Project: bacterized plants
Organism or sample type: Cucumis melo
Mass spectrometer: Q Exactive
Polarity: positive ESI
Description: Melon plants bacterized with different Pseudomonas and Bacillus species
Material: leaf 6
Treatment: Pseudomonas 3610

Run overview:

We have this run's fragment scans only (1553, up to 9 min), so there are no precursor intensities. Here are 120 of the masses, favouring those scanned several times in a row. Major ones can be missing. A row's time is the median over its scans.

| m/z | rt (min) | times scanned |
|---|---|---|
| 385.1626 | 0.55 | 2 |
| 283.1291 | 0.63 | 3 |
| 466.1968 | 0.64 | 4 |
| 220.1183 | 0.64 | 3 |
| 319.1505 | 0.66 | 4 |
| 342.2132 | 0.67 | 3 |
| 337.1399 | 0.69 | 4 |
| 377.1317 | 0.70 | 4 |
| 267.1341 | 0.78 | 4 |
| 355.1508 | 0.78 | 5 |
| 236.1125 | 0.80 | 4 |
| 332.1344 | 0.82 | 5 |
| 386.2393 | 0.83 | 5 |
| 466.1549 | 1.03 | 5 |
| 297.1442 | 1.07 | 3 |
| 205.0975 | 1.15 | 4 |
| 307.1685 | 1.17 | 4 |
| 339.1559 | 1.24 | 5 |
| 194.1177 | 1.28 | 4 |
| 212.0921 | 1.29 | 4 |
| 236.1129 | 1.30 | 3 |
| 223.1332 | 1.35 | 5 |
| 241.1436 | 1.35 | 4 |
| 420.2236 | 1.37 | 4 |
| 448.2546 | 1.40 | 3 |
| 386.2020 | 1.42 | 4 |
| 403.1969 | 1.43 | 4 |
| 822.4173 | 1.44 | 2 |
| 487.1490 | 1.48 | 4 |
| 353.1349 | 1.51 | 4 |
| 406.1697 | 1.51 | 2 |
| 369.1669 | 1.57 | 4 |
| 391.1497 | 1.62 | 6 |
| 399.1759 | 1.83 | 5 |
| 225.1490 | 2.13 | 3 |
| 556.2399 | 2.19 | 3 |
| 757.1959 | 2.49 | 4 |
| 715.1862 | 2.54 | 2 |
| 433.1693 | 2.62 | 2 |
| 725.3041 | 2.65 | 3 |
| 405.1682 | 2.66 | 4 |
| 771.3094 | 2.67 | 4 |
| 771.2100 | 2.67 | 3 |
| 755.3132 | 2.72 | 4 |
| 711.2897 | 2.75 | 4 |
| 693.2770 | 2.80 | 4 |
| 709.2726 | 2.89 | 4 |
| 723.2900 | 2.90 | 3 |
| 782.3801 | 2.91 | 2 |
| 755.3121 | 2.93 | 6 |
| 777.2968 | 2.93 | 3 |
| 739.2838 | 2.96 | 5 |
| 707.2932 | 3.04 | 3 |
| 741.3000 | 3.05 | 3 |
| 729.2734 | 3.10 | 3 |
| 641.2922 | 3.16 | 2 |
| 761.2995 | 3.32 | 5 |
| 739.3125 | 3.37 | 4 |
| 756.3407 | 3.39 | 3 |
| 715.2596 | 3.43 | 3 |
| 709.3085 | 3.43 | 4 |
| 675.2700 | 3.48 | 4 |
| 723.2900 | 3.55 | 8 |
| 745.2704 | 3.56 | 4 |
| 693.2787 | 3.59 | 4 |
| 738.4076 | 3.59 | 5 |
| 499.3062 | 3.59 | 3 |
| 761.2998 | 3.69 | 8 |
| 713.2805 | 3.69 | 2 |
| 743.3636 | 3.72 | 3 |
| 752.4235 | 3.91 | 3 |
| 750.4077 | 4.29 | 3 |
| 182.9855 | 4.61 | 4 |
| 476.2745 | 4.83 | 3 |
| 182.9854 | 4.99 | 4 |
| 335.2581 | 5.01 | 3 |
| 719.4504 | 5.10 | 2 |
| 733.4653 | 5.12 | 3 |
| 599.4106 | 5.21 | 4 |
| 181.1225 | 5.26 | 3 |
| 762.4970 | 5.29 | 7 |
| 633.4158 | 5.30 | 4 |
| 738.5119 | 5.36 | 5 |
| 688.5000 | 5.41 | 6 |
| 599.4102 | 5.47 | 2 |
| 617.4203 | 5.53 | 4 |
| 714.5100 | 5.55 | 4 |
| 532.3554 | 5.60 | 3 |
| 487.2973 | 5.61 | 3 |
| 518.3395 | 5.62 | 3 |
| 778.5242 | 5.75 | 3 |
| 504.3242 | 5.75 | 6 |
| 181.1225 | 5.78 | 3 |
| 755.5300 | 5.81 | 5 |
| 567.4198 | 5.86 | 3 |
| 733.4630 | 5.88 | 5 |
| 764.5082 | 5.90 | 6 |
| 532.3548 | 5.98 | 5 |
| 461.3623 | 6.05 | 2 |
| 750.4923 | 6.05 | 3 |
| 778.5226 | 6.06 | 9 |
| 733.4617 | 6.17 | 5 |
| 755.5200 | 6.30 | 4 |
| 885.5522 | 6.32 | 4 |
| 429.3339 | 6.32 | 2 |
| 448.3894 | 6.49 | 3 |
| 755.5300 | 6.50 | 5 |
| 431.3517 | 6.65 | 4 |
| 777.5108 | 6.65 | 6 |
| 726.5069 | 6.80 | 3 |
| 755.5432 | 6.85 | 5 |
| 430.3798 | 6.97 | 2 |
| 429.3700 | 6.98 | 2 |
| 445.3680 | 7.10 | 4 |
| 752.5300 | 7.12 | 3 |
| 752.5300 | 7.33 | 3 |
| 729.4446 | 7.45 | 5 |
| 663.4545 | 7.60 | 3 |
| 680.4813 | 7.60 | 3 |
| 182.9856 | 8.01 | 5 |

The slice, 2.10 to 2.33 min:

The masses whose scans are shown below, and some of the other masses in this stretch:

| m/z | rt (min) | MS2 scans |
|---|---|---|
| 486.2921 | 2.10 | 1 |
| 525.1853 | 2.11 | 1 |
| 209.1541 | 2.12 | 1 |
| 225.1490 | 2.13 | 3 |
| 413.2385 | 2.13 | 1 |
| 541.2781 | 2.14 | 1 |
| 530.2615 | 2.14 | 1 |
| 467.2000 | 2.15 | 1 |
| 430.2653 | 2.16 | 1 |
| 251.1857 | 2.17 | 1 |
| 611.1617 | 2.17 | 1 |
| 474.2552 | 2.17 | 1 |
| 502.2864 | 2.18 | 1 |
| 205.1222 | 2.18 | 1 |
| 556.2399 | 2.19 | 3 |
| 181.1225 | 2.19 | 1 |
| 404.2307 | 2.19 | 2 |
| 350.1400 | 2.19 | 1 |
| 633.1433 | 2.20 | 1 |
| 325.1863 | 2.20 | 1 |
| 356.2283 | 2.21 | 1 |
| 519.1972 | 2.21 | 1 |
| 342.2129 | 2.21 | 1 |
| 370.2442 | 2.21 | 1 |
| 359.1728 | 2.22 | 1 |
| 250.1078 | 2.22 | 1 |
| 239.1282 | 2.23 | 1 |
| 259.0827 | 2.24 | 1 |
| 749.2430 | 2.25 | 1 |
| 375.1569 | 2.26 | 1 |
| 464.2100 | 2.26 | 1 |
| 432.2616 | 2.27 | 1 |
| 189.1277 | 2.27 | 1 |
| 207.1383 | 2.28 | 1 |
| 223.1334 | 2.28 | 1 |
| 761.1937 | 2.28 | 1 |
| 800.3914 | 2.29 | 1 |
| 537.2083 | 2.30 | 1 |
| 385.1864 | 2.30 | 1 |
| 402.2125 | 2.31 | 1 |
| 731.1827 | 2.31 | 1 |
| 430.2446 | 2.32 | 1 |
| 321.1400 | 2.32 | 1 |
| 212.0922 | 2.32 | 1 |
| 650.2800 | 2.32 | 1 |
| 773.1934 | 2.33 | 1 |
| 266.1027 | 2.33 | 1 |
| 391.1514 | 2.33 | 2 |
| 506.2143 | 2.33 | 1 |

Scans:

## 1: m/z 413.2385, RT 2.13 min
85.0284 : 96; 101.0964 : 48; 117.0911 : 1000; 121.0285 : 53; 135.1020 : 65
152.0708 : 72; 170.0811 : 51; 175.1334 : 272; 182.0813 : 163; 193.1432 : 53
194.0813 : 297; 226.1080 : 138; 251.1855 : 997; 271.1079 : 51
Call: Likely formula C18H36O10 ([M+H]+, ion C18H37O10+). (p = 0.99). Likely class: Organooxygen compounds.
Assigned peaks: 251.1855 = C12H27O5+ | 193.1432 = C9H21O4+ | 175.1334 = C9H19O3+ | 135.1020 = C6H15O3+ | 121.0285 = C7H5O2+ | 117.0911 = C6H13O2+ | 101.0964 = C6H13O+ | 85.0284 = C4H5O2+

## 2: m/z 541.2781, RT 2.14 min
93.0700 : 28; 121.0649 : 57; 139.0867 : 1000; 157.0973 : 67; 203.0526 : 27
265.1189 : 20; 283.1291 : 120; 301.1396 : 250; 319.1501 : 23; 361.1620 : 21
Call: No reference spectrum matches. Ranked ion formulas (unconfirmed): C27H37N6O6+ 0.22; C26H41N2O10+ 0.10. By mass alone: 157.0973 C7H13N2O2+, 139.0867 C7H11N2O+, 121.0649 C8H9O+.

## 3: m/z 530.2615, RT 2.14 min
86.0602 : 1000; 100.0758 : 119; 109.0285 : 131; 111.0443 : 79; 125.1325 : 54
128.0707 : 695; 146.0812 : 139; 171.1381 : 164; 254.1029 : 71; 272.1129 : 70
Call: Ion formula probably C26H36N5O7+. (p = 0.51).
Assigned peaks: 272.1129 = C12H18NO6+ | 171.1381 = C10H19O2+ | 146.0812 = C6H12NO3+ | 128.0707 = C6H10NO2+ | 125.1325 = C9H17+ | 111.0443 = C6H7O2+ | 109.0285 = C6H5O2+ | 100.0758 = C5H10NO+ | 86.0602 = C4H8NO+

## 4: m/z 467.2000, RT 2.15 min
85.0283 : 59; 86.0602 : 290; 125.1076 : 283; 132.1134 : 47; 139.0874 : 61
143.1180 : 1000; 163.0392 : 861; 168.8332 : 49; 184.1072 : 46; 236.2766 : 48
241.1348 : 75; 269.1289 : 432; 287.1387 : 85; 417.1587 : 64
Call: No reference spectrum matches. Formula: undetermined. By mass alone: 143.1180 C7H15N2O+, 125.1076 C7H13N2+, 86.0602 C4H8NO+, 85.0283 C4H5O2+.

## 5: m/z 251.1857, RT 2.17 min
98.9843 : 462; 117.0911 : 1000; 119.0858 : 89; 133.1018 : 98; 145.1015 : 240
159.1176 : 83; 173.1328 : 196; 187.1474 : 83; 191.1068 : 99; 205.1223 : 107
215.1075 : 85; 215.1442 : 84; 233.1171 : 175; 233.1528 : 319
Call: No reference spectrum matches. Formula: undetermined. By mass alone: 117.0911 C6H13O2+.

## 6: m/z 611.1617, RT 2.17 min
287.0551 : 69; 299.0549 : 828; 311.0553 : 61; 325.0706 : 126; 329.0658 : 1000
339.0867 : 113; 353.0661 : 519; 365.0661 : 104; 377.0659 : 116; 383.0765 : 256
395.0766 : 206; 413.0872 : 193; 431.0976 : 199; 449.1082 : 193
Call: Ion formula C27H31O16+; adduct and structure open. (p = 1.00). Likely class: Flavonoids.
Assigned peaks: 449.1082 = C21H21O11+ | 431.0976 = C21H19O10+ | 413.0872 = C21H17O9+ | 383.0765 = C20H15O8+ | 353.0661 = C19H13O7+ | 339.0867 = C19H15O6+ | 329.0658 = C17H13O7+ | 325.0706 = C18H13O6+ | 311.0553 = C17H11O6+ | 299.0549 = C16H11O6+ | 287.0551 = C15H11O6+

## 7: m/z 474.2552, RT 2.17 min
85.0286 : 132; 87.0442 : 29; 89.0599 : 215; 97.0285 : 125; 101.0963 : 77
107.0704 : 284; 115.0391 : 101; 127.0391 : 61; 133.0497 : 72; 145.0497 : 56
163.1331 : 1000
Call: Likely formula C19H36O12 ([M+NH4]+, ion C19H40NO12+). (p = 1.00). Likely class: Organooxygen compounds.
Assigned peaks: 163.1331 = C8H19O3+ | 145.0497 = C6H9O4+ | 133.0497 = C5H9O4+ | 127.0391 = C6H7O3+ | 115.0391 = C5H7O3+ | 107.0704 = C4H11O3+ | 101.0963 = C6H13O+ | 97.0285 = C5H5O2+ | 89.0599 = C4H9O2+ | 85.0286 = C4H5O2+

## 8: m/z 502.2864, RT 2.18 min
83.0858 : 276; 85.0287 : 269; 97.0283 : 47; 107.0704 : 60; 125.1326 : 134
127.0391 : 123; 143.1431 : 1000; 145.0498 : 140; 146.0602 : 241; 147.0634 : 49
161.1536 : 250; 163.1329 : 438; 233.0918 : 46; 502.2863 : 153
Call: Ion formula probably C21H44NO12+. (p = 0.51).
Assigned peaks: 502.2863 = C21H44NO12+ precursor | 163.1329 = C8H19O3+ | 161.1536 = C9H21O2+ | 145.0498 = C6H9O4+ | 143.1431 = C9H19O+ | 127.0391 = C6H7O3+ | 125.1326 = C9H17+ | 107.0704 = C4H11O3+ | 97.0283 = C5H5O2+ | 85.0287 = C4H5O2+ | 83.0858 = C6H11+

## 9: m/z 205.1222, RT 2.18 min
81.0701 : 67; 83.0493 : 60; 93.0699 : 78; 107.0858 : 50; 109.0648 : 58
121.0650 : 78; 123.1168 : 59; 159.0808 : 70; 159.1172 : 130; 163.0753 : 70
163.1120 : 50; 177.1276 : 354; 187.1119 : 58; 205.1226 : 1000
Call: Ion formula C13H17O2+; adduct and structure open. May be an in-source fragment. (p = 1.00).
Assigned peaks: 205.1226 = C13H17O2+ precursor | 187.1119 = C13H15O+ | 177.1276 = C12H17O+ | 163.1120 = C11H15O+ | 163.0753 = C10H11O2+ | 159.1172 = C12H15+ | 159.0808 = C11H11O+ | 123.1168 = C9H15+ | 121.0650 = C8H9O+ | 109.0648 = C7H9O+ | 107.0858 = C8H11+ | 93.0699 = C7H9+ | 83.0493 = C5H7O+ | 81.0701 = C6H9+

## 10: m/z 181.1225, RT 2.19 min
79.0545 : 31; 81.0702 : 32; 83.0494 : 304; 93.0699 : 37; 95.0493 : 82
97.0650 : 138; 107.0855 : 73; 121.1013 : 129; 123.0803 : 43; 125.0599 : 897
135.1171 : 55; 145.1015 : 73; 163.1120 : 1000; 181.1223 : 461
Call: Likely formula C11H16O2 ([M+H]+, ion C11H17O2+). (p = 0.96).
Candidates for C11H16O2 [M+H]+, with the chance of each: 3-methyl-1-(7-oxabicyclo[2.2.1]heptan-2-yl)but-2-en-1-one, CC(C)=CC(=O)C1CC2CCC1O2, p=10% | 2,2-dimethyl-5,6,7,8-tetrahydro-3H-chromen-4-one, CC1(C)CC(=O)C2=C(CCCC2)O1, p=6% | CC(C)=CC(=O)CC1CCCC1=O (in silico), p=3% | other, p=81%
Assigned peaks: 181.1223 = C11H17O2+ precursor | 163.1120 = C11H15O+ | 145.1015 = C11H13+ | 135.1171 = C10H15+ | 125.0599 = C7H9O2+ | 123.0803 = C8H11O+ | 121.1013 = C9H13+ | 107.0855 = C8H11+ | 97.0650 = C6H9O+ | 95.0493 = C6H7O+ | 83.0494 = C5H7O+

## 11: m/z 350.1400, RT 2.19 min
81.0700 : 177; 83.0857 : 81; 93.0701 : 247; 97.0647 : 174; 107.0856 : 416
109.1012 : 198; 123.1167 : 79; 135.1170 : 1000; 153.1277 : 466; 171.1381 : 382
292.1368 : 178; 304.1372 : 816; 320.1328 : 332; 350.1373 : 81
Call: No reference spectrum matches. Formula: undetermined. By mass alone: 171.1381 C10H19O2+, 153.1277 C10H17O+, 135.1170 C10H15+, 123.1167 C9H15+, 109.1012 C8H13+, 107.0856 C8H11+, 97.0647 C6H9O+, 93.0701 C7H9+, 83.0857 C6H11+, 81.0700 C6H9+.

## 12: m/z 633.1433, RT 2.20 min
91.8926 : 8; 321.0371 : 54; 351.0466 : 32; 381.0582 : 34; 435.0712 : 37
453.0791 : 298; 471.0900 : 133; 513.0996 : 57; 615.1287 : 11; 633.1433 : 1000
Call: Tentatively Lutonarin, O=c1cc(-c2ccc(O)c(O)c2)oc2cc(OC3OC(CO)C(O)C(O)C3O)c(C3OC(CO)C(O)C(O)C3O)c(O)c12 or a related isomer (C27H30O16, [M+Na]+). (p = 0.53). Likely class: Flavonoids.
Candidates for C27H30O16 [M+Na]+, with the chance of each: Lutonarin, O=c1cc(-c2ccc(O)c(O)c2)oc2cc(OC3OC(CO)C(O)C(O)C3O)c(C3OC(CO)C(O)C(O)C3O)c(O)c12, p=20% | Meloside L, O=c1cc(-c2ccc(O)c(O)c2)oc2cc(O)c(C3OC(CO)C(O)C(O)C3OC3OC(CO)C(O)C(O)C3O)c(O)c12, p=6% | 2''-O-Galactopyranosylorientin, O=c1cc(-c2ccc(O)c(O)c2)oc2c(C3OC(CO)C(O)C(O)C3OC3OC(CO)C(O)C(O)C3O)c(O)cc(O)c12, p=4% | other, p=70%
Assigned peaks: 633.1433 = C27H30NaO16+ precursor | 513.0996 = C23H22NaO12+ | 471.0900 = C21H20NaO11+ | 453.0791 = C21H18NaO10+ | 381.0582 = C18H14NaO8+ | 351.0466 = C17H12NaO7+ | 321.0371 = C16H10NaO6+

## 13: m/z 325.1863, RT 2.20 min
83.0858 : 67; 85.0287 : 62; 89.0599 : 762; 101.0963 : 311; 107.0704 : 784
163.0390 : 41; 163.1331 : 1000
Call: [M+H]+ of C14H28O8; probably CCCCOCCOCCOC1OC(CO)C(O)C(O)C1O or a near isomer. (p = 0.72). Likely class: Organooxygen compounds.
Assigned peaks: 163.1331 = C8H19O3+ | 163.0390 = C9H7O3+ | 107.0704 = C4H11O3+ | 101.0963 = C6H13O+ | 89.0599 = C4H9O2+ | 85.0287 = C4H5O2+ | 83.0858 = C6H11+

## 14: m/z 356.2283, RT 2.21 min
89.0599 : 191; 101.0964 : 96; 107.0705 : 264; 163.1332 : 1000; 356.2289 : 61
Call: Ion formula probably C15H34NO8+. (p = 0.70).
Assigned peaks: 356.2289 = C15H34NO8+ precursor | 163.1332 = C8H19O3+ | 107.0705 = C4H11O3+ | 101.0964 = C6H13O+ | 89.0599 = C4H9O2+

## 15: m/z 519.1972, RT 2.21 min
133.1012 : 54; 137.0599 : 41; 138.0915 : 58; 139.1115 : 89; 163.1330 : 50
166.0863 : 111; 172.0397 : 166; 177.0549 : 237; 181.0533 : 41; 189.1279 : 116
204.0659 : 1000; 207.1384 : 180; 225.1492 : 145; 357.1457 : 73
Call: Ion formula probably C25H31N2O10+. Another ion of the same compound would help confirm this. (p = 0.60).
Assigned peaks: 357.1457 = C19H21N2O5+ | 225.1492 = C13H21O3+ | 207.1384 = C13H19O2+ | 204.0659 = C11H10NO3+ | 189.1279 = C13H17O+ | 177.0549 = C10H9O3+ | 172.0397 = C10H6NO2+ | 166.0863 = C9H12NO2+ | 163.1330 = C8H19O3+ | 139.1115 = C9H15O+ | 138.0915 = C8H12NO+ | 137.0599 = C8H9O2+ | 133.1012 = C10H13+

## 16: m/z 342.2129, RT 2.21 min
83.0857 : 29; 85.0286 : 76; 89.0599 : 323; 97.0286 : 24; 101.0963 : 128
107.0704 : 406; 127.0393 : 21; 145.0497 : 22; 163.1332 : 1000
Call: Elutes with scan 13, and the two masses fit one molecule, C14H28O8, as [M+H]+ there and [M+NH4]+ here. [M+NH4]+ of C14H28O8; probably CCCCOCCOCCOC1OC(CO)C(O)C(O)C1O or a near isomer. (p = 0.74). Likely class: Organooxygen compounds.
Assigned peaks: 163.1332 = C8H19O3+ | 107.0704 = C4H11O3+ | 101.0963 = C6H13O+ | 89.0599 = C4H9O2+ | 85.0286 = C4H5O2+

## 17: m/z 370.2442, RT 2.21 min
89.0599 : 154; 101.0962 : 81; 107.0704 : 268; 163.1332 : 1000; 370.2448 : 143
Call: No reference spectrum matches. Ranked ion formulas (unconfirmed): C16H36NO8+ 0.89. If right, neutral C16H32O8, [M+NH4]+. If C16H36NO8+: assigned ions: 163.1332 C8H19O3+, 107.0704 C4H11O3+, 101.0962 C6H13O+, 89.0599 C4H9O2+.

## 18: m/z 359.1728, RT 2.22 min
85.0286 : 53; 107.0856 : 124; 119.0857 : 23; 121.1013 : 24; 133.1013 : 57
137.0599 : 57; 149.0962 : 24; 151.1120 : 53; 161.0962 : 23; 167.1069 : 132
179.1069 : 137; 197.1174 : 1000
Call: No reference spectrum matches. Ranked ion formulas (unconfirmed): C18H23N4O4+ 0.08. By mass alone: 151.1120 C10H15O+, 133.1013 C10H13+, 107.0856 C8H11+, 85.0286 C4H5O2+.

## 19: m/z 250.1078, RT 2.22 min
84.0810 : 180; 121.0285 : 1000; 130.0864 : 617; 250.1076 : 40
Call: Likely formula C13H15NO4 ([M+H]+, ion C13H16NO4+). (p = 0.98).
Candidates for C13H15NO4 [M+H]+, with the chance of each: 1-(4-hydroxybenzoyl)piperidine-2-carboxylic acid, O=C(O)C1CCCCN1C(=O)c1ccc(O)cc1, p=12% | 1-(4-hydroxybenzoyl)-2-methylpyrrolidine-2-carboxylic acid, CC1(C(=O)O)CCCN1C(=O)c1ccc(O)cc1, p=5% | other, p=83%
Assigned peaks: 250.1076 = C13H16NO4+ precursor | 130.0864 = C6H12NO2+ | 121.0285 = C7H5O2+ | 84.0810 = C5H10N+

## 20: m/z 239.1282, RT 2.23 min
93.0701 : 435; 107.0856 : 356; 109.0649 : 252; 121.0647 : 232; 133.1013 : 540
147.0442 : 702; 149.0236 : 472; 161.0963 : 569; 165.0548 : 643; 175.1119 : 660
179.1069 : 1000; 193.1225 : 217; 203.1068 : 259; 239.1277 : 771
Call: Likely formula C13H18O4 ([M+H]+, ion C13H19O4+). (p = 0.76).
Assigned peaks: 239.1277 = C13H19O4+ precursor | 203.1068 = C13H15O2+ | 193.1225 = C12H17O2+ | 179.1069 = C11H15O2+ | 175.1119 = C12H15O+ | 165.0548 = C9H9O3+ | 161.0963 = C11H13O+ | 133.1013 = C10H13+ | 121.0647 = C8H9O+ | 109.0649 = C7H9O+ | 107.0856 = C8H11+ | 93.0701 = C7H9+

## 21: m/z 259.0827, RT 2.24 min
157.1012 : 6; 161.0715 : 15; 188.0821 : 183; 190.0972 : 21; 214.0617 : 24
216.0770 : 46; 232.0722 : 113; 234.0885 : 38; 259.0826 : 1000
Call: Likely formula C12H10N4O3 ([M+H]+, ion C12H11N4O3+). (p = 0.96). Likely class: Pteridines and derivatives.
Candidates for C12H10N4O3 [M+H]+, with the chance of each: 8-methoxy-7-methyl-1H-benzo[g]pteridine-2,4-dione, COc1cc2nc3[nH]c(=O)[nH]c(=O)c3nc2cc1C, p=9% | 11-hydroxylumichrome, Cc1cc2nc3[nH]c(=O)[nH]c(=O)c3nc2cc1CO, p=7% | other, p=84%
Assigned peaks: 259.0826 = C12H11N4O3+ precursor | 232.0722 = C11H10N3O3+ | 216.0770 = C11H10N3O2+ | 214.0617 = C11H8N3O2+ | 188.0821 = C10H10N3O+ | 161.0715 = C9H9N2O+

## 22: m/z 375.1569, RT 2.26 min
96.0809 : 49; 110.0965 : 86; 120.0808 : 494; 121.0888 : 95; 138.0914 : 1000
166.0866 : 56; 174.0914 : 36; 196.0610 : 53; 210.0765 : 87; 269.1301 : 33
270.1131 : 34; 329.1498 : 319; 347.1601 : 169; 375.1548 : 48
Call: Likely formula C19H22N2O6 ([M+H]+, ion C19H23N2O6+). (p = 0.73).
Assigned peaks: 375.1548 = C19H23N2O6+ precursor | 347.1601 = C18H23N2O5+ | 329.1498 = C18H21N2O4+ | 210.0765 = C10H12NO4+ | 196.0610 = C9H10NO4+ | 166.0866 = C9H12NO2+ | 138.0914 = C8H12NO+ | 120.0808 = C8H10N+ | 110.0965 = C7H12N+ | 96.0809 = C6H10N+

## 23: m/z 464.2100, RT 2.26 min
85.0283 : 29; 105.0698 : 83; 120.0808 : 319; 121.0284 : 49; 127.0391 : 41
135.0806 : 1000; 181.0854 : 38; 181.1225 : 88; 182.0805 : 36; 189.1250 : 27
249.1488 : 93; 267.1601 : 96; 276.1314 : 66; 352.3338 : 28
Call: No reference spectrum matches. Formula: undetermined. By mass alone: 135.0806 C9H11O+, 120.0808 C8H10N+, 105.0698 C8H9+.

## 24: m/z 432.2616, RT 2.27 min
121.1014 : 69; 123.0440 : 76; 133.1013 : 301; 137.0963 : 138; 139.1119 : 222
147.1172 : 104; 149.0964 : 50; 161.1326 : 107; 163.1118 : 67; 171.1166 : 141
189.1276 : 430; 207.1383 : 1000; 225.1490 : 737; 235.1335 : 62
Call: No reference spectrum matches. Ranked ion formulas (unconfirmed): C21H38NO8+ 0.27. By mass alone: 171.1166 C13H15+, 163.1118 C11H15O+, 161.1326 C12H17+, 147.1172 C11H15+, 139.1119 C9H15O+, 137.0963 C9H13O+, 133.1013 C10H13+, 123.0440 C7H7O2+, 121.1014 C9H13+.

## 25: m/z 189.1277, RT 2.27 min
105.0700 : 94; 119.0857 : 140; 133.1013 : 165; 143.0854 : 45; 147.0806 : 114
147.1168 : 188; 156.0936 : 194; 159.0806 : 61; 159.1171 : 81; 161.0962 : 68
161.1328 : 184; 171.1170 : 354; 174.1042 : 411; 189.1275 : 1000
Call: Ion formula C13H17O+; adduct and structure open. (p = 1.00).
Assigned peaks: 189.1275 = C13H17O+ precursor | 174.1042 = C12H14O+• | 171.1170 = C13H15+ | 161.1328 = C12H17+ | 161.0962 = C11H13O+ | 159.1171 = C12H15+ | 159.0806 = C11H11O+ | 156.0936 = C12H12+• | 147.1168 = C11H15+ | 147.0806 = C10H11O+ | 143.0854 = C11H11+ | 133.1013 = C10H13+ | 119.0857 = C9H11+ | 105.0700 = C8H9+

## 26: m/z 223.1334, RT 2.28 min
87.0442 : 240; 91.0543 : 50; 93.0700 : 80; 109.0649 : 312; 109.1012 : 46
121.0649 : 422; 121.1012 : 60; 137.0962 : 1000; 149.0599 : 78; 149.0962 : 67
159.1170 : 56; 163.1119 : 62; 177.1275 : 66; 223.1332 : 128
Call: Ion formula C13H19O3+; adduct and structure open. (p = 1.00).
Assigned peaks: 223.1332 = C13H19O3+ precursor | 177.1275 = C12H17O+ | 163.1119 = C11H15O+ | 159.1170 = C12H15+ | 149.0962 = C10H13O+ | 149.0599 = C9H9O2+ | 137.0962 = C9H13O+ | 121.1012 = C9H13+ | 121.0649 = C8H9O+ | 109.1012 = C8H13+ | 109.0649 = C7H9O+ | 93.0700 = C7H9+ | 91.0543 = C7H7+ | 87.0442 = C4H7O2+

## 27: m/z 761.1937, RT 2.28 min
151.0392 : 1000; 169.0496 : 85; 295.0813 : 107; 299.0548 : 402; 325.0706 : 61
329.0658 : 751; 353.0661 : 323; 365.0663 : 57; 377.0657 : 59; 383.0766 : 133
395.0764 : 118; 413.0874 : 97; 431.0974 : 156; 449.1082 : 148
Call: Likely formula C35H36O19 ([M+H]+, ion C35H37O19+). (p = 1.00). Likely class: Flavonoids.
Candidates for C35H36O19 [M+H]+, with the chance of each: COc1cc(C(=O)OCC2OC(OC3C(c4c(O)cc5oc(-c6ccc(O)c(O)c6)cc(=O)c5c4O)OC(CO)C(O)C3O)C(O)C(O)C2O)ccc1O (in silico), p=16% | COc1cc(C(=O)OCC2OC(Oc3cc4oc(-c5ccc(O)c(O)c5)cc(=O)c4c(O)c3C3OC(CO)C(O)C(O)C3O)C(O)C(O)C2O)ccc1O (in silico), p=6% | other, p=78%
Assigned peaks: 449.1082 = C21H21O11+ | 431.0974 = C21H19O10+ | 413.0874 = C21H17O9+ | 395.0764 = C21H15O8+ | 383.0766 = C20H15O8+ | 377.0657 = C21H13O7+ | 365.0663 = C20H13O7+ | 353.0661 = C19H13O7+ | 329.0658 = C17H13O7+ | 325.0706 = C18H13O6+ | 299.0548 = C16H11O6+ | 295.0813 = C14H15O7+ | 169.0496 = C8H9O4+ | 151.0392 = C8H7O3+

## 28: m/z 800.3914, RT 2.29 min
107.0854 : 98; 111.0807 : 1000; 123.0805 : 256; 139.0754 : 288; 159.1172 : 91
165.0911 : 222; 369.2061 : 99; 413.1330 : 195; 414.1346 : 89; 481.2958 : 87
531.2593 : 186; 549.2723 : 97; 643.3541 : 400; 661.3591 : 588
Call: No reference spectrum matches. Formula: undetermined. By mass alone: 159.1172 C12H15+, 123.0805 C8H11O+, 111.0807 C7H11O+, 107.0854 C8H11+.

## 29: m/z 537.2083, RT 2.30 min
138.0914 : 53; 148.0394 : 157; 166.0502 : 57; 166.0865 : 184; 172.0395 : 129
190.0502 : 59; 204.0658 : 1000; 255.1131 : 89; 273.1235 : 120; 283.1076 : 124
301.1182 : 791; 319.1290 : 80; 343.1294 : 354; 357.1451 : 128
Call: Likely formula C25H32N2O11 ([M+H]+, ion C25H33N2O11+). (p = 0.70).
Assigned peaks: 357.1451 = C19H21N2O5+ | 343.1294 = C18H19N2O5+ | 319.1290 = C16H19N2O5+ | 301.1182 = C16H17N2O4+ | 283.1076 = C16H15N2O3+ | 273.1235 = C15H17N2O3+ | 255.1131 = C15H15N2O2+ | 204.0658 = C11H10NO3+ | 190.0502 = C10H8NO3+ | 172.0395 = C10H6NO2+ | 166.0865 = C9H12NO2+ | 166.0502 = C8H8NO3+ | 148.0394 = C8H6NO2+ | 138.0914 = C8H12NO+

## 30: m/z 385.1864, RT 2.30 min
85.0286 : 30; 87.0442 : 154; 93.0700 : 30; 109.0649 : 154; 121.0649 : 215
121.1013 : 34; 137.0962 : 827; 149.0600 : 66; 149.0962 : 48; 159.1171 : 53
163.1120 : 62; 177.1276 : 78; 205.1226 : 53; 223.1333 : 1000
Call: Likely formula C19H28O8 ([M+H]+, ion C19H29O8+). (p = 0.98).
Candidates for C19H28O8 [M+H]+, with the chance of each: CC1=CC(=O)CC(C)(C)C1C=CC(=O)COC1OC(CO)C(O)C(O)C1O (in silico), p=10% | Excoecarioside B, CC1C=CC2(O1)C(COC1OC(CO)C(O)C(O)C1O)=CC(=O)CC2(C)C, p=7% | other, p=83%
Assigned peaks: 223.1333 = C13H19O3+ | 205.1226 = C13H17O2+ | 177.1276 = C12H17O+ | 163.1120 = C11H15O+ | 159.1171 = C12H15+ | 149.0962 = C10H13O+ | 149.0600 = C9H9O2+ | 137.0962 = C9H13O+ | 121.0649 = C8H9O+ | 109.0649 = C7H9O+ | 87.0442 = C4H7O2+

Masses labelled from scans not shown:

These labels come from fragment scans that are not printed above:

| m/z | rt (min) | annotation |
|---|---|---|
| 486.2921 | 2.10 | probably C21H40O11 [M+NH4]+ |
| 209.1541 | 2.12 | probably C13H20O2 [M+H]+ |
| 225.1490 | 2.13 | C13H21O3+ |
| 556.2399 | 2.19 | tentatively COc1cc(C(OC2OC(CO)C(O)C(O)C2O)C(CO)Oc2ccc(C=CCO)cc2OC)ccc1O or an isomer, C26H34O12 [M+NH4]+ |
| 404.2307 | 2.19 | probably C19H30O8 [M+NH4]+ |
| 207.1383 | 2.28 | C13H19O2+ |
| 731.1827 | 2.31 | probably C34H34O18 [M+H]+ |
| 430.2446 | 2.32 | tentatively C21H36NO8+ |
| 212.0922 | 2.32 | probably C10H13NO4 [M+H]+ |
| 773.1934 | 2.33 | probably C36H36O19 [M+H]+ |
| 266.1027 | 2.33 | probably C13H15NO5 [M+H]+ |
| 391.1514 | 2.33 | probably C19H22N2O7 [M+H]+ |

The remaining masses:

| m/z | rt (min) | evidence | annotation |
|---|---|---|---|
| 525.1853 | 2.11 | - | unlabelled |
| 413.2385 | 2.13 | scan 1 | probably C18H36O10 [M+H]+ |
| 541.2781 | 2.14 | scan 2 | unlabelled |
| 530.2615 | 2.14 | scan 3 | tentatively C26H36N5O7+ |
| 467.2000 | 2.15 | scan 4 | unlabelled |
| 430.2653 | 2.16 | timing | probably [M+NH4]+ of the molecule that gives 413.2385 (C18H36O10) |
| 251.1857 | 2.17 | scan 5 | unlabelled |
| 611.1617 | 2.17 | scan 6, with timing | probably [M+H]+ of the molecule that gives 633.1433 (tentatively Lutonarin or an isomer) |
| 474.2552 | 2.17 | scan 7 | probably C19H36O12 [M+NH4]+ |
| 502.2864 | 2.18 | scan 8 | tentatively C21H44NO12+ |
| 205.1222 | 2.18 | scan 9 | C13H17O2+ |
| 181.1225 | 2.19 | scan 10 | probably C11H16O2 [M+H]+ |
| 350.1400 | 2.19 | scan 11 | unlabelled |
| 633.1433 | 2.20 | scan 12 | tentatively Lutonarin or an isomer, C27H30O16 [M+Na]+ |
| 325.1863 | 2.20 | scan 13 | likely CCCCOCCOCCOC1OC(CO)C(O)C(O)C1O or an isomer, C14H28O8 [M+H]+, usually a lab contaminant |
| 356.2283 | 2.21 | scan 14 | tentatively C15H34NO8+ |
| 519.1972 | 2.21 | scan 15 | tentatively C25H31N2O10+ |
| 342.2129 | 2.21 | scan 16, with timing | probably [M+NH4]+ of the molecule that gives 325.1863 (likely CCCCOCCOCCOC1OC(CO)C(O)C(O)C1O or an isomer), usually a lab contaminant |
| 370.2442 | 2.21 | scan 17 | unlabelled |
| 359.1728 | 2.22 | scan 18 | unlabelled |
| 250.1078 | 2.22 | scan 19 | probably C13H15NO4 [M+H]+ |
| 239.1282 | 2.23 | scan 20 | probably C13H18O4 [M+H]+ |
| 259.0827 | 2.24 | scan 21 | probably C12H10N4O3 [M+H]+ |
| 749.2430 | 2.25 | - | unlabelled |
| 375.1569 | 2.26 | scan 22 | probably C19H22N2O6 [M+H]+ |
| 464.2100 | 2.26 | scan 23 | unlabelled |
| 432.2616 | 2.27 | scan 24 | unlabelled |
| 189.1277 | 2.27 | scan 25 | C13H17O+ |
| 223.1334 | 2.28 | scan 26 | C13H19O3+ |
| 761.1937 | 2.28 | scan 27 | probably C35H36O19 [M+H]+ |
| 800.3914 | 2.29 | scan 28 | unlabelled |
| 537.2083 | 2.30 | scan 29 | probably C25H32N2O11 [M+H]+ |
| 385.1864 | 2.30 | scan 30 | probably C19H28O8 [M+H]+ |
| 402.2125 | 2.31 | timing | probably [M+NH4]+ of the molecule that gives 385.1864 (C19H28O8) |
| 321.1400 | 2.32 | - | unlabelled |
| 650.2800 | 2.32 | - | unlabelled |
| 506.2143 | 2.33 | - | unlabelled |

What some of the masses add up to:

- At 2.13 min, 2 masses probably come from one molecule, C18H36O10: 413.2385 [M+H]+ and 430.2653 [M+NH4]+.
- At 2.20 min, 2 masses probably come from one molecule, tentatively Lutonarin or an isomer (C27H30O16): 633.1433 [M+Na]+ and 611.1617 [M+H]+.
- At 2.20 min, 2 masses probably come from one molecule, likely CCCCOCCOCCOC1OC(CO)C(O)C(O)C1O or an isomer (C14H28O8), usually a lab contaminant: 325.1863 [M+H]+ and 342.2129 [M+NH4]+.
- At 2.30 min, 2 masses probably come from one molecule, C19H28O8: 385.1864 [M+H]+ and 402.2125 [M+NH4]+.